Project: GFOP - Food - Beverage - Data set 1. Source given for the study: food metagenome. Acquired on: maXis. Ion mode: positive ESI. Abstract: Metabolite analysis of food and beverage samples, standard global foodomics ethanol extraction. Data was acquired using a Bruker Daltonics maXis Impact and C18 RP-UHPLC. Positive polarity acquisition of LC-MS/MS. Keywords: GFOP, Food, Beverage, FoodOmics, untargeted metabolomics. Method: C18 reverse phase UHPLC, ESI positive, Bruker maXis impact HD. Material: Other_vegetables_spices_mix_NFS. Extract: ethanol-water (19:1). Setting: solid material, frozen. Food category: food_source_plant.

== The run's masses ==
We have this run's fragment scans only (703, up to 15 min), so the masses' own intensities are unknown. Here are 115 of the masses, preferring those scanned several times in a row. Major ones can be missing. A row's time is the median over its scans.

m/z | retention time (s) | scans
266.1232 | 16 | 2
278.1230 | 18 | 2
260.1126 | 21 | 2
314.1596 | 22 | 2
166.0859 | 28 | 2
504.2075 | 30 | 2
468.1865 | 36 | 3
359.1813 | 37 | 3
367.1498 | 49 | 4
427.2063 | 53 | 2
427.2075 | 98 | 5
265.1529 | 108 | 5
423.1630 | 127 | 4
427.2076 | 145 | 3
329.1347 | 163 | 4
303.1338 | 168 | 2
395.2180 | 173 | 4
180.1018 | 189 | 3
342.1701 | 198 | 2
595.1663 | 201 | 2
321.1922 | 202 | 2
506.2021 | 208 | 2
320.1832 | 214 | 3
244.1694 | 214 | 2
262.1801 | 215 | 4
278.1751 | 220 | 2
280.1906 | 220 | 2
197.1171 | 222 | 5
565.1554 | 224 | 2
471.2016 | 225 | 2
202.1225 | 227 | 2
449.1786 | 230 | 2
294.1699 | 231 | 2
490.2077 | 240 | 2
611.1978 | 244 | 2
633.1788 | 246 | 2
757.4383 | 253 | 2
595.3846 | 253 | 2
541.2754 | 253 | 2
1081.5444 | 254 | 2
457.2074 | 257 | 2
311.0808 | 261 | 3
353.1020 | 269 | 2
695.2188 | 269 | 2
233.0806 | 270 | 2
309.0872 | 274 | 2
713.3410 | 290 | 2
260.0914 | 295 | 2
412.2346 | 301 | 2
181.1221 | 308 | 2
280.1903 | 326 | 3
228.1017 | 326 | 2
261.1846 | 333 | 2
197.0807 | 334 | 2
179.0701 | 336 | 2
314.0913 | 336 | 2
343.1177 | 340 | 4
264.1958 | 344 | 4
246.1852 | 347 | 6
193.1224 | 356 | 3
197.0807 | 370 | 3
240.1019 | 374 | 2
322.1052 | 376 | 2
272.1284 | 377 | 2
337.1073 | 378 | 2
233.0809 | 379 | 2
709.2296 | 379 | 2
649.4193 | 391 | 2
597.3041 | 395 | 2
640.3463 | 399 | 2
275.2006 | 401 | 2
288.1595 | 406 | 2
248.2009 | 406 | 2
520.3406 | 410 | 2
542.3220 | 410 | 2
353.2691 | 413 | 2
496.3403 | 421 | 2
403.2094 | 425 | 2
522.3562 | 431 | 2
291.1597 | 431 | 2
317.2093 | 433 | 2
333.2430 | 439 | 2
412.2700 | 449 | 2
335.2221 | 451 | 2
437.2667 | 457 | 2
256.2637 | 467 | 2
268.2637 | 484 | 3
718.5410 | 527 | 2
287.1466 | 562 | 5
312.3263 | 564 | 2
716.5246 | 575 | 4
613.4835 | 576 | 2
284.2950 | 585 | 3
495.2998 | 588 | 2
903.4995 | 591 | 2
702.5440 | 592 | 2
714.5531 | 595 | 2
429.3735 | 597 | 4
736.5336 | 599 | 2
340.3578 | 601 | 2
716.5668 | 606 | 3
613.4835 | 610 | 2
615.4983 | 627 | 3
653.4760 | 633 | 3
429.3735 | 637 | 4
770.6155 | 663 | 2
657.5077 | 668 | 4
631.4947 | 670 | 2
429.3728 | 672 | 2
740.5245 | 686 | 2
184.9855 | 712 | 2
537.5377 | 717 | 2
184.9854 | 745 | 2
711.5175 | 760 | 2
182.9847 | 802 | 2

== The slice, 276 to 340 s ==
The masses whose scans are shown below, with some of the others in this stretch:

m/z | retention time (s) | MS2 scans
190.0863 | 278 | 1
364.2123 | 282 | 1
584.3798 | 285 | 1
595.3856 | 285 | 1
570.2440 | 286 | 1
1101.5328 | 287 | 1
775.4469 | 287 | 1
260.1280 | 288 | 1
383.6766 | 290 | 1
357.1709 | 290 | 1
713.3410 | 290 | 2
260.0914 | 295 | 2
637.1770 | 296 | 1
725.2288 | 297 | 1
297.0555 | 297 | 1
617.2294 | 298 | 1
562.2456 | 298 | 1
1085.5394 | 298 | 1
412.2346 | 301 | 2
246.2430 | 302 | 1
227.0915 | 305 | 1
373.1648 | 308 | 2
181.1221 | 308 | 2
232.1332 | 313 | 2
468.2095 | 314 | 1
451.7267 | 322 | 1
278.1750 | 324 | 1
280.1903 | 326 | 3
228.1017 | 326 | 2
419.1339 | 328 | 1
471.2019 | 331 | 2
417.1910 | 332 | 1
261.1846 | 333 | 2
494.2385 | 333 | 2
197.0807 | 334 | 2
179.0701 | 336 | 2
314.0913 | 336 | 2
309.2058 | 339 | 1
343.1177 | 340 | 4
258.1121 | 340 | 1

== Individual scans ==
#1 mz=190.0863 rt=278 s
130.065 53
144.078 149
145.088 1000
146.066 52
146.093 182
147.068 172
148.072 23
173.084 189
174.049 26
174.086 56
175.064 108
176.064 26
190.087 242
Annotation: Likely formula C11H11NO2 ([M+H]+, ion C11H12NO2+). Estimated probability 0.95.
Peak assignments: 130.065 C9H8N+ loss of C2H4O2; 145.088 C10H11N+•; 147.068 C9H9NO+•; 173.084 C11H11NO+•; 190.087 precursor

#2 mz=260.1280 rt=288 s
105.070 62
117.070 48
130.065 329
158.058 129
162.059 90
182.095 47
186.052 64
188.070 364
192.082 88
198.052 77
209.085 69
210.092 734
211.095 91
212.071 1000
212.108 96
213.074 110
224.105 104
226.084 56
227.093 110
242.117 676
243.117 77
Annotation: Likely formula C15H17NO3 ([M+H]+, ion C15H18NO3+). Estimated probability 0.86.
Possible structures for C15H17NO3 [M+H]+ (probability): Platydesmine, COc1c2c(nc3ccccc13)OC(C(C)(C)O)C2 29%; COc1c2c(nc3ccccc13)OC(C)(C)C(O)C2 5%; something else 66%
Peak assignments: 105.070 C8H9+; 117.070 C9H9+; 130.065 C9H8N+; 188.070 C11H10NO2+ loss of C4H8O; 210.092 C14H12NO+; 212.071 C13H10NO2+; 212.108 C14H14NO+ loss of CH4O2; 227.093 C14H13NO2+•; 242.117 C15H16NO2+ loss of H2O

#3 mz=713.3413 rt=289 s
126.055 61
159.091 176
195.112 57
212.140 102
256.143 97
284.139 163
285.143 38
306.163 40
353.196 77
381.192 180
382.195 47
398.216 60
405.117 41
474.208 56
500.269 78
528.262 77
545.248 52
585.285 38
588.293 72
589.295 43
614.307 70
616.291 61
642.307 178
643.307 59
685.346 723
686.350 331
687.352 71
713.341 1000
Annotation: Likely formula C37H44N8O7 ([M+H]+, ion C37H45N8O7+). Estimated probability 0.99. Likely class: Carboxylic acids and derivatives.
Possible structures for C37H44N8O7 [M+H]+ (probability): CC1NC(=O)CNC(=O)CNC(=O)C(Cc2ccccc2)NC(=O)C(Cc2c[nH]c3ccccc23)NC(=O)C2CCCN2C(=O)C2CCCN2C1=O (in silico) 21%; something else 79%
Peak assignments: 126.055 C6H8NO2+; 159.091 C10H11N2+; 195.112 C10H15N2O2+; 212.140 C10H18N3O2+; 256.143 C15H18N3O+; 284.139 C16H18N3O2+; 398.216 C20H32NO7+; 474.208 C21H28N7O6+; 500.269 C34H34N3O+; 614.307 C33H40N7O5+ loss of C4H5NO2; 685.346 C36H45N8O6+ loss of CO; 713.341 precursor

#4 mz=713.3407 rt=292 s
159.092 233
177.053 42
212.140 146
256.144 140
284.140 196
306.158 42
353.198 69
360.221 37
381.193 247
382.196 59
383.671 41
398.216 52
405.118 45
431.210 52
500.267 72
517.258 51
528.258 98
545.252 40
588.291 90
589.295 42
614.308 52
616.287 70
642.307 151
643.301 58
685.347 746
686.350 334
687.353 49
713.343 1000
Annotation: Likely formula C37H44N8O7 ([M+H]+, ion C37H45N8O7+). Estimated probability 0.98. Likely class: Carboxylic acids and derivatives.
Possible structures for C37H44N8O7 [M+H]+ (probability): CC1NC(=O)CNC(=O)CNC(=O)C(Cc2ccccc2)NC(=O)C(Cc2c[nH]c3ccccc23)NC(=O)C2CCCN2C(=O)C2CCCN2C1=O (in silico) 21%; something else 79%
Peak assignments: 159.092 C10H11N2+; 212.140 C10H18N3O2+; 256.144 C15H18N3O+; 353.198 C20H25N4O2+; 360.221 C10H30N7O7+; 405.118 C21H17N4O5+; 588.291 C31H38N7O5+; 614.308 C33H40N7O5+ loss of C4H5NO2; 616.287 C32H38N7O6+ loss of C5H7NO; 643.301 C33H39N8O6+ loss of C4H6O; 685.347 C36H45N8O6+ loss of CO; 713.343 precursor

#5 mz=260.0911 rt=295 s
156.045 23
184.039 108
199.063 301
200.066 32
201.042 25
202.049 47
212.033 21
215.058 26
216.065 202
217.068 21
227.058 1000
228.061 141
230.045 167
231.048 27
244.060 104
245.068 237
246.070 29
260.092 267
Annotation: Skimmianine, C14H13NO4, [M+H]+, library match (level 2). SMILES c1coc2nc3c(OC)c(OC)ccc3c(OC)c12. (Organoheterocyclic compounds / Quinolines and derivatives).
Peak assignments: 156.045 C10H6NO+; 184.039 C11H6NO2+ loss of C3H8O2; 199.063 C12H9NO2+•; 202.049 C11H8NO3+ loss of C3H6O; 216.065 C12H10NO3+ loss of C2H4O; 227.058 C13H9NO3+•; 230.045 C12H8NO4+ loss of C2H6; 244.060 C13H10NO4+ loss of CH4; 245.068 C13H11NO4+•; 260.092 precursor

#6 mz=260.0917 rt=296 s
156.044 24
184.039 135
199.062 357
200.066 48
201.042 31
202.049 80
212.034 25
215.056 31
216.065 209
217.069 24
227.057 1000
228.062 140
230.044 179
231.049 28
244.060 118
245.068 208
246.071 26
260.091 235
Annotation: [M+H]+ of Skimmianine (C14H13NO4); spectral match. COc1ccc2c(OC)c3ccoc3nc2c1OC. Belongs to Organoheterocyclic compounds / Quinolines and derivatives.
Peak assignments: 156.044 C10H6NO+; 184.039 C11H6NO2+ loss of C3H8O2; 199.062 C12H9NO2+•; 202.049 C11H8NO3+ loss of C3H6O; 216.065 C12H10NO3+ loss of C2H4O; 227.057 C13H9NO3+•; 230.044 C12H8NO4+ loss of C2H6; 244.060 C13H10NO4+ loss of CH4; 245.068 C13H11NO4+•; 260.091 precursor

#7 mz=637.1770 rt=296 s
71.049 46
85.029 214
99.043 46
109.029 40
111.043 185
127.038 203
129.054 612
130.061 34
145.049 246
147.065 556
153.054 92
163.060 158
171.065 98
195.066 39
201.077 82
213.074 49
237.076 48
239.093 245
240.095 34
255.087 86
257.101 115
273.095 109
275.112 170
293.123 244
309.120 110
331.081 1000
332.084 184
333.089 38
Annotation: Ion formula C29H33O16+; adduct and structure open. Estimated probability 0.98.
Peak assignments: 71.049 C4H7O+; 85.029 C4H5O2+; 99.043 C5H7O2+; 109.029 C6H5O2+; 111.043 C6H7O2+; 127.038 C6H7O3+; 129.054 C6H9O3+; 145.049 C6H9O4+; 147.065 C6H11O4+; 153.054 C8H9O3+; 163.060 C6H11O5+; 171.065 C8H11O4+; 237.076 C12H13O5+; 255.087 C12H15O6+; 257.101 C12H17O6+; 273.095 C12H17O7+; 275.112 C12H19O7+; 293.123 C12H21O8+; 331.081 C17H15O7+

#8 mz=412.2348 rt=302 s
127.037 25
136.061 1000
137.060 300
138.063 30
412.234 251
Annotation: Tentatively CCCCCC(CC(=O)CCc1ccc(O)c(OC)c1)n1cnc2c(N)ncnc21 (C22H29N5O3, [M+H]+). Estimated probability 0.65. Likely class: Imidazopyrimidines.
Possible structures for C22H29N5O3 [M+H]+ (probability): CCCCCC(CC(=O)CCc1ccc(O)c(OC)c1)n1cnc2c(N)ncnc21 65%; something else 35%
Peak assignments: 136.061 C5H6N5+; 137.060 C8H9O2+; 412.234 precursor

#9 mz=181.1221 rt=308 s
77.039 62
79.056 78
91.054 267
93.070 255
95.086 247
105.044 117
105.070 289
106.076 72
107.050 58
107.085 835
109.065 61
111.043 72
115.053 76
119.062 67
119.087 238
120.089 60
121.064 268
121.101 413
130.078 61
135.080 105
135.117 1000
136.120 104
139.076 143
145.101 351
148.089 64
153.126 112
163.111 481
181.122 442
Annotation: Likely Dihydroactinidiolide, CC1(C)CCCC2(C)OC(=O)C=C12 (C11H16O2, [M+H]+). Estimated probability 0.81. Likely class: Benzofurans.
Possible structures for C11H16O2 [M+H]+ (probability): Dihydroactinidiolide, CC1(C)CCCC2(C)OC(=O)C=C12 81%; something else 19%
Peak assignments: 77.039 C6H5+; 91.054 C7H7+ loss of C4H10O2; 93.070 C7H9+ loss of C4H8O2; 95.086 C7H11+ loss of C4H6O2; 105.070 C8H9+ loss of C3H8O2; 107.085 C8H11+ loss of C3H6O2; 109.065 C7H9O+ loss of C4H8O; 111.043 C6H7O2+ loss of C5H10; 115.053 C9H7+; 121.064 C8H9O+ loss of C3H8O; 121.101 C9H13+ loss of C2H4O2; 135.080 C9H11O+ loss of C2H6O; 135.117 C10H15+ loss of CH2O2; 145.101 C11H13+ loss of 2 H2O; 153.126 C10H17O+ loss of CO; 163.111 C11H15O+ loss of H2O; 181.122 precursor

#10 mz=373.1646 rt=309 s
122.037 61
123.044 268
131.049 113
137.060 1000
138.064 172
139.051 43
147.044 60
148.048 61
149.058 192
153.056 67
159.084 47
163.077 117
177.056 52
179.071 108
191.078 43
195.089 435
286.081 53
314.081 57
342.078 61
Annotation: Best ion formula, uncertain: C21H25O6+. This scan alone may not settle the call. Estimated probability 0.77.
Possible structures for C21H24O6 [M+H]+ (probability): COc1cc(C=CC(=O)CC(=O)C=CC2CC=C(O)C(OC)C2)ccc1O 31%; something else 69%
Peak assignments: 123.044 C7H7O2+; 131.049 C9H7O+; 137.060 C8H9O2+; 147.044 C9H7O2+; 179.071 C10H11O3+

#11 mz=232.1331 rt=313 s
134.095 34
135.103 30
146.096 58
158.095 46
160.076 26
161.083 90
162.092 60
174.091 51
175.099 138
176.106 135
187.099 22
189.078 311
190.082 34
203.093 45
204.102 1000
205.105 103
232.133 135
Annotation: Likely formula C14H17NO2 ([M+H]+, ion C14H18NO2+). Estimated probability 0.71.
Possible structures for C14H17NO2 [M+H]+ (probability): 6-ethoxy-2,2,4-trimethylquinolin-8-one, CCOC1=CC(=O)C2=NC(C)(C)C=C(C)C2=C1 14%; something else 86%
Peak assignments: 146.096 C10H12N+ loss of C4H6O2; 162.092 C10H12NO+ loss of C4H6O; 174.091 C11H12NO+ loss of C3H6O; 175.099 C11H13NO+•; 176.106 C11H14NO+ loss of C3H4O; 189.078 C11H11NO2+•; 204.102 C12H14NO2+ loss of C2H4; 232.133 precursor

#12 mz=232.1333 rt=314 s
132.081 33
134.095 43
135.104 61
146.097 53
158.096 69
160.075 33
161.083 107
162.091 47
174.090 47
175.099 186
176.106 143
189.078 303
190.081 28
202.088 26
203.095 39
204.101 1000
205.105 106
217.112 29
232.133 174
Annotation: Likely formula C14H17NO2 ([M+H]+, ion C14H18NO2+). Estimated probability 0.71.
Possible structures for C14H17NO2 [M+H]+ (probability): 6-ethoxy-2,2,4-trimethylquinolin-8-one, CCOC1=CC(=O)C2=NC(C)(C)C=C(C)C2=C1 14%; something else 86%
Peak assignments: 146.097 C10H12N+ loss of C4H6O2; 158.096 C11H12N+ loss of C3H6O2; 161.083 C10H11NO+•; 162.091 C10H12NO+ loss of C4H6O; 174.090 C11H12NO+ loss of C3H6O; 175.099 C11H13NO+•; 176.106 C11H14NO+ loss of C3H4O; 189.078 C11H11NO2+•; 204.101 C12H14NO2+ loss of C2H4; 232.133 precursor

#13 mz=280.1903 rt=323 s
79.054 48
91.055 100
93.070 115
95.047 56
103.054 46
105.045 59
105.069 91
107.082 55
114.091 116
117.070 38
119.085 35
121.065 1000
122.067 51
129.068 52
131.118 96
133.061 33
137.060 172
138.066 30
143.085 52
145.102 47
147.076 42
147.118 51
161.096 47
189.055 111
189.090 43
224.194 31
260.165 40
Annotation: Best ion formula, uncertain: C16H26NO3+. Estimated probability 0.74.
Peak assignments: 79.054 C6H7+; 91.055 C7H7+; 93.070 C7H9+; 103.054 C8H7+; 114.091 C6H12NO+; 121.065 C8H9O+; 137.060 C8H9O2+; 143.085 C11H11+; 145.102 C11H13+; 161.096 C11H13O+

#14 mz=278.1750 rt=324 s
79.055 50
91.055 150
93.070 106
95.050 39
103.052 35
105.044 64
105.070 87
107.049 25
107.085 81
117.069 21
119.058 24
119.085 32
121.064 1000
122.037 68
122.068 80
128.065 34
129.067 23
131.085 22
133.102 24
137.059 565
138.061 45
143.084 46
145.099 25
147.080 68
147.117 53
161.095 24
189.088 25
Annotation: Ion formula C16H24NO3+; adduct and structure open. Estimated probability 0.99.
Peak assignments: 79.055 C6H7+; 91.055 C7H7+; 93.070 C7H9+; 105.070 C8H9+; 107.085 C8H11+; 121.064 C8H9O+; 137.059 C8H9O2+; 147.080 C10H11O+; 147.117 C11H15+

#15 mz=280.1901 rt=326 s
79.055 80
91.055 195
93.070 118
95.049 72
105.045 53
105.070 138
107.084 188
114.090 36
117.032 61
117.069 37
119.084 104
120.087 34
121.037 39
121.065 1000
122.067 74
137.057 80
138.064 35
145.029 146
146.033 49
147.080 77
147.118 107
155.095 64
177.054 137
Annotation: Best ion formula, uncertain: C16H26NO3+. Estimated probability 0.74.
Peak assignments: 79.055 C6H7+; 93.070 C7H9+; 95.049 C6H7O+; 105.070 C8H9+; 107.084 C8H11+; 119.084 C9H11+; 121.065 C8H9O+; 145.029 C9H5O2+; 147.080 C10H11O+

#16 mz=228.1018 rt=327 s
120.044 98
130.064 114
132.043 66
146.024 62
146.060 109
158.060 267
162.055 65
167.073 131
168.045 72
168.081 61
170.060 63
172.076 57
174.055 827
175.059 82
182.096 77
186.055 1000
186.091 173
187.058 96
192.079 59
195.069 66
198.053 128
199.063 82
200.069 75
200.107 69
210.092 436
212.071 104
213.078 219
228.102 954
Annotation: Likely 2,2-dimethyl-4aH-pyrano[3,2-c]quinolin-5-one, CC1(C)C=CC2C(=O)N=c3ccccc3=C2O1 (C14H13NO2, [M+H]+). Estimated probability 0.72. Likely class: Quinolines and derivatives.
Possible structures for C14H13NO2 [M+H]+ (probability): 2,2-dimethyl-4aH-pyrano[3,2-c]quinolin-5-one, CC1(C)C=CC2C(=O)N=c3ccccc3=C2O1 72%; something else 28%
Peak assignments: 120.044 C7H6NO+; 130.064 C9H8N+ loss of C5H6O2; 146.060 C9H8NO+ loss of C5H6O; 158.060 C10H8NO+ loss of C4H6O; 162.055 C9H8NO2+ loss of C5H6; 167.073 C12H9N+•; 168.045 C11H6NO+ loss of C3H8O; 168.081 C12H10N+ loss of C2H4O2; 170.060 C11H8NO+ loss of C3H6O; 172.076 C11H10NO+ loss of C3H4O; 174.055 C10H8NO2+ loss of C4H6; 182.096 C13H12N+ loss of CH2O2; 186.055 C11H8NO2+ loss of C3H6; 186.091 C12H12NO+ loss of C2H2O; 200.107 C13H14NO+ loss of CO; 210.092 C14H12NO+ loss of H2O; 212.071 C13H10NO2+ loss of CH4; 213.078 C13H11NO2+•; 228.102 precursor

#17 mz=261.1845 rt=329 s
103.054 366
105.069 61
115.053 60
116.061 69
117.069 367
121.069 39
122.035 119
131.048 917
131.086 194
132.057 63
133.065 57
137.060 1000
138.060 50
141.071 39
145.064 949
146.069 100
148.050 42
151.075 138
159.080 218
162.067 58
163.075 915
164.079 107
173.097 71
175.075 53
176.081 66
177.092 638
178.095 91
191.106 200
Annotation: Tentatively Paradol, CCCCCCCC(=O)CCc1ccc(O)c(OC)c1 (C17H26O3, [M+H-H2O]+). Estimated probability 0.67. Likely class: Phenols.
Possible structures for C17H26O3 [M+H-H2O]+ (probability): Paradol, CCCCCCCC(=O)CCc1ccc(O)c(OC)c1 67%; something else 33%
Peak assignments: 103.054 C8H7+; 115.053 C9H7+; 117.069 C9H9+; 122.035 C7H6O2+•; 131.048 C9H7O+; 131.086 C10H11+; 133.065 C9H9O+; 137.060 C8H9O2+; 145.064 C10H9O+; 151.075 C9H11O2+; 159.080 C11H11O+; 163.075 C10H11O2+ loss of C7H14; 173.097 C12H13O+ loss of C5H12O; 175.075 C11H11O2+ loss of C6H14; 177.092 C11H13O2+ loss of C6H12; 191.106 C12H15O2+ loss of C5H10

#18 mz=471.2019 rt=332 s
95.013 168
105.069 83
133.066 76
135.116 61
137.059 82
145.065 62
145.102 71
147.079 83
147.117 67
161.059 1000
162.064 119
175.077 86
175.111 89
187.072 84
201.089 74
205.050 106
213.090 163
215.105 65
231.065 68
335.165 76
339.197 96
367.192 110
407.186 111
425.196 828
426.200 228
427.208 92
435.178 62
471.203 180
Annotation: Limonin, CC1(C)OC2CC(=O)OCC23C1CC(=O)C1(C)C3CCC2(C)C(c3ccoc3)OC(=O)C3OC321 or a close isomer (C26H30O8, [M+H]+). Estimated probability 0.95.
Possible structures for C26H30O8 [M+H]+ (probability): Limonin, CC1(C)OC2CC(=O)OCC23C1CC(=O)C1(C)C3CCC2(C)C(c3ccoc3)OC(=O)C3OC321 42%; something else 58%
Peak assignments: 95.013 C5H3O2+; 105.069 C8H9+; 135.116 C10H15+; 137.059 C8H9O2+; 145.065 C10H9O+; 147.079 C10H11O+; 147.117 C11H15+; 161.059 C10H9O2+; 175.111 C12H15O+; 213.090 C14H13O2+; 231.065 C13H11O4+; 335.165 C22H23O3+; 407.186 C25H27O5+ loss of CH2O2 + H2O; 425.196 C25H29O6+ loss of CH2O2; 435.178 C26H27O6+ loss of 2 H2O; 471.203 precursor

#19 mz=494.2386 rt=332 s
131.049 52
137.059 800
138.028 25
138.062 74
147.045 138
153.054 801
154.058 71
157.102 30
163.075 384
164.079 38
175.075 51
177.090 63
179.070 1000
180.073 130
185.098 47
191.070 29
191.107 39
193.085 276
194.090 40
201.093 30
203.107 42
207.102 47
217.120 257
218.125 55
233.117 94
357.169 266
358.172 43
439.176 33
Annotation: [M+NH4]+ of C25H32O9; a weak lead is COc1cc(CCC(CC(CCc2cc(O)c(O)c(OC)c2)OC(C)=O)OC(C)=O)ccc1O or something close to it. Estimated probability 0.52. Likely class: Diarylheptanoids.
Possible structures for C25H32O9 [M+NH4]+ (probability): COc1cc(CCC(CC(CCc2cc(O)c(O)c(OC)c2)OC(C)=O)OC(C)=O)ccc1O 39%; something else 61%
Peak assignments: 131.049 C9H7O+; 137.059 C8H9O2+; 153.054 C8H9O3+; 163.075 C10H11O2+; 175.075 C11H11O2+; 177.090 C11H13O2+; 179.070 C10H11O3+; 193.085 C11H13O3+; 203.107 C13H15O2+; 207.102 C12H15O3+; 233.117 C14H17O3+; 357.169 C21H25O5+

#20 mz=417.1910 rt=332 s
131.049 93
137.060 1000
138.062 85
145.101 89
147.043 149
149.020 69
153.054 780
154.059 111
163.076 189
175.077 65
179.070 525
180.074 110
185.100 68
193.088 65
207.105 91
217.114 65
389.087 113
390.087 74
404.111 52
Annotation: Ion formula C23H29O7+; adduct and structure open. Estimated probability 1.00. Likely class: Diarylheptanoids.
Peak assignments: 131.049 C9H7O+; 137.060 C8H9O2+; 145.101 C11H13+; 147.043 C9H7O2+; 153.054 C8H9O3+; 163.076 C10H11O2+; 179.070 C10H11O3+

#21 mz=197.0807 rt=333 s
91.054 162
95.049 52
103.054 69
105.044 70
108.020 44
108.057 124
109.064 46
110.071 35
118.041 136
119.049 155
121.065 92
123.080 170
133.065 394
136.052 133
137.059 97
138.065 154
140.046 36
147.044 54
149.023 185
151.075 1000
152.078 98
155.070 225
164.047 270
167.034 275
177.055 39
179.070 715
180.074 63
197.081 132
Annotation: [M+H]+, C10H12O4, COc1cc(O)c(C(C)=O)c(OC)c1, Xanthoxylin [level 2]. Class: Organooxygen compounds.
Peak assignments: 103.054 C8H7+ loss of C2H6O4; 108.057 C7H8O+•; 109.064 C7H9O+ loss of C3H4O3; 118.041 C8H6O+•; 119.049 C8H7O+ loss of C2H6O3; 121.065 C8H9O+ loss of C2H4O3; 123.080 C8H11O+ loss of C2H2O3; 133.065 C9H9O+ loss of CH2O2 + H2O; 136.052 C8H8O2+•; 137.059 C8H9O2+ loss of C2H4O2; 149.023 C8H5O3+; 151.075 C9H11O2+ loss of CH2O2; 155.070 C8H11O3+ loss of C2H2O; 164.047 C9H8O3+•; 167.034 C8H7O4+ loss of C2H6; 179.070 C10H11O3+ loss of H2O; 197.081 precursor

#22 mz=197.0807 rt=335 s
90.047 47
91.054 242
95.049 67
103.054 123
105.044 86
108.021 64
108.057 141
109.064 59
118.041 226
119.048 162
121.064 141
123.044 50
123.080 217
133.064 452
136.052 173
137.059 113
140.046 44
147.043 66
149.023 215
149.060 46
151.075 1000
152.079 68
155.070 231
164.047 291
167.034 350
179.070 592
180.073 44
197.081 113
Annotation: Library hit: Xanthoxylin; C10H12O4; [M+H]+; COc1cc(O)c(C(C)=O)c(OC)c1. Compound class: Organic oxygen compounds / Organooxygen compounds.
Peak assignments: 91.054 C7H7+; 95.049 C6H7O+; 103.054 C8H7+ loss of C2H6O4; 108.057 C7H8O+•; 109.064 C7H9O+ loss of C3H4O3; 118.041 C8H6O+•; 119.048 C8H7O+ loss of C2H6O3; 121.064 C8H9O+ loss of C2H4O3; 123.044 C7H7O2+ loss of C3H6O2; 123.080 C8H11O+ loss of C2H2O3; 133.064 C9H9O+ loss of CH2O2 + H2O; 136.052 C8H8O2+•; 137.059 C8H9O2+ loss of C2H4O2; 147.043 C9H7O2+; 149.023 C8H5O3+; 149.060 C9H9O2+ loss of CH4O2; 151.075 C9H11O2+ loss of CH2O2; 155.070 C8H11O3+ loss of C2H2O; 164.047 C9H8O3+•; 167.034 C8H7O4+ loss of C2H6; 179.070 C10H11O3+ loss of H2O; 197.081 precursor

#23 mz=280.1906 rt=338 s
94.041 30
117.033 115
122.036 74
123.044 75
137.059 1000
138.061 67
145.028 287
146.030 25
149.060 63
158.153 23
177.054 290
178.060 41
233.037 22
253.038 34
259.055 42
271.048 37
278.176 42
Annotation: Ion formula C16H26NO3+; adduct and structure open. Estimated probability 1.00. Likely class: Phenols.
Peak assignments: 117.033 C8H5O+; 123.044 C7H7O2+; 137.059 C8H9O2+; 145.028 C9H5O2+; 149.060 C9H9O2+

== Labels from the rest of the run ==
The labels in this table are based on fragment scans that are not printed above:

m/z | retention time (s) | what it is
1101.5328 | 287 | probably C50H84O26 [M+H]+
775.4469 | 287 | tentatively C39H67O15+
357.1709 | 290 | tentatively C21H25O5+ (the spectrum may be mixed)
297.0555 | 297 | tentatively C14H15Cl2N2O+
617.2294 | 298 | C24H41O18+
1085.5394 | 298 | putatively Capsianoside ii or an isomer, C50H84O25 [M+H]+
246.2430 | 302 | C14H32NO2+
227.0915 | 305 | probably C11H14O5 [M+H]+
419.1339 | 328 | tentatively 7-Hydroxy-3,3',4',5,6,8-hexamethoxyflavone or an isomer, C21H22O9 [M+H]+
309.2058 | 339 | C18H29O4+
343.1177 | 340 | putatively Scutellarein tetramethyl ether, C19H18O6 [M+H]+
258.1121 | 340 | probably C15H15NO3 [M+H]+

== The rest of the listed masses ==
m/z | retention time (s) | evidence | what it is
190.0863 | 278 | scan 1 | probably C11H11NO2 [M+H]+
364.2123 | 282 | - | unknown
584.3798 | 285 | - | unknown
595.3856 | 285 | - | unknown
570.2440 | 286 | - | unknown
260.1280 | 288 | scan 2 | probably C15H17NO3 [M+H]+
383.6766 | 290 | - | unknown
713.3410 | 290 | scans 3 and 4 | probably C37H44N8O7 [M+H]+
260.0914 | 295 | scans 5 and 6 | putatively Skimmianine, C14H13NO4 [M+H]+
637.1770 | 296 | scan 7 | C29H33O16+
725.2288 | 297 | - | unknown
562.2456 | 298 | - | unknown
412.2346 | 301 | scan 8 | tentatively CCCCCC(CC(=O)CCc1ccc(O)c(OC)c1)n1cnc2c(N)ncnc21, C22H29N5O3 [M+H]+
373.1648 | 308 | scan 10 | tentatively C21H25O6+
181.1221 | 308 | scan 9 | likely Dihydroactinidiolide, C11H16O2 [M+H]+
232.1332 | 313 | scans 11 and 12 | probably C14H17NO2 [M+H]+
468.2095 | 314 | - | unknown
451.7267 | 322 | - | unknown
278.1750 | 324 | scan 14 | C16H24NO3+
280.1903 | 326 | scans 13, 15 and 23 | tentatively C16H26NO3+
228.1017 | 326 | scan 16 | likely 2,2-dimethyl-4aH-pyrano[3,2-c]quinolin-5-one, C14H13NO2 [M+H]+
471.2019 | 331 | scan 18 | Limonin or an isomer, C26H30O8 [M+H]+
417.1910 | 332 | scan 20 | C23H29O7+
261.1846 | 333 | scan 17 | tentatively Paradol, C17H26O3 [M+H-H2O]+
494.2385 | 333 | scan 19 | tentatively COc1cc(CCC(CC(CCc2cc(O)c(O)c(OC)c2)OC(C)=O)OC(C)=O)ccc1O or an isomer, C25H32O9 [M+NH4]+
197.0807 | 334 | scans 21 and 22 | putatively Xanthoxylin, C10H12O4 [M+H]+
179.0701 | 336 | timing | probably [M+H-H2O]+ of the molecule that gives 197.0807 (putatively Xanthoxylin)
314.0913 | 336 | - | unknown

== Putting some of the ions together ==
- At 334 s, 2 masses probably come from one molecule, putatively Xanthoxylin (C10H12O4): 197.0807 [M+H]+ and 179.0701 [M+H-H2O]+.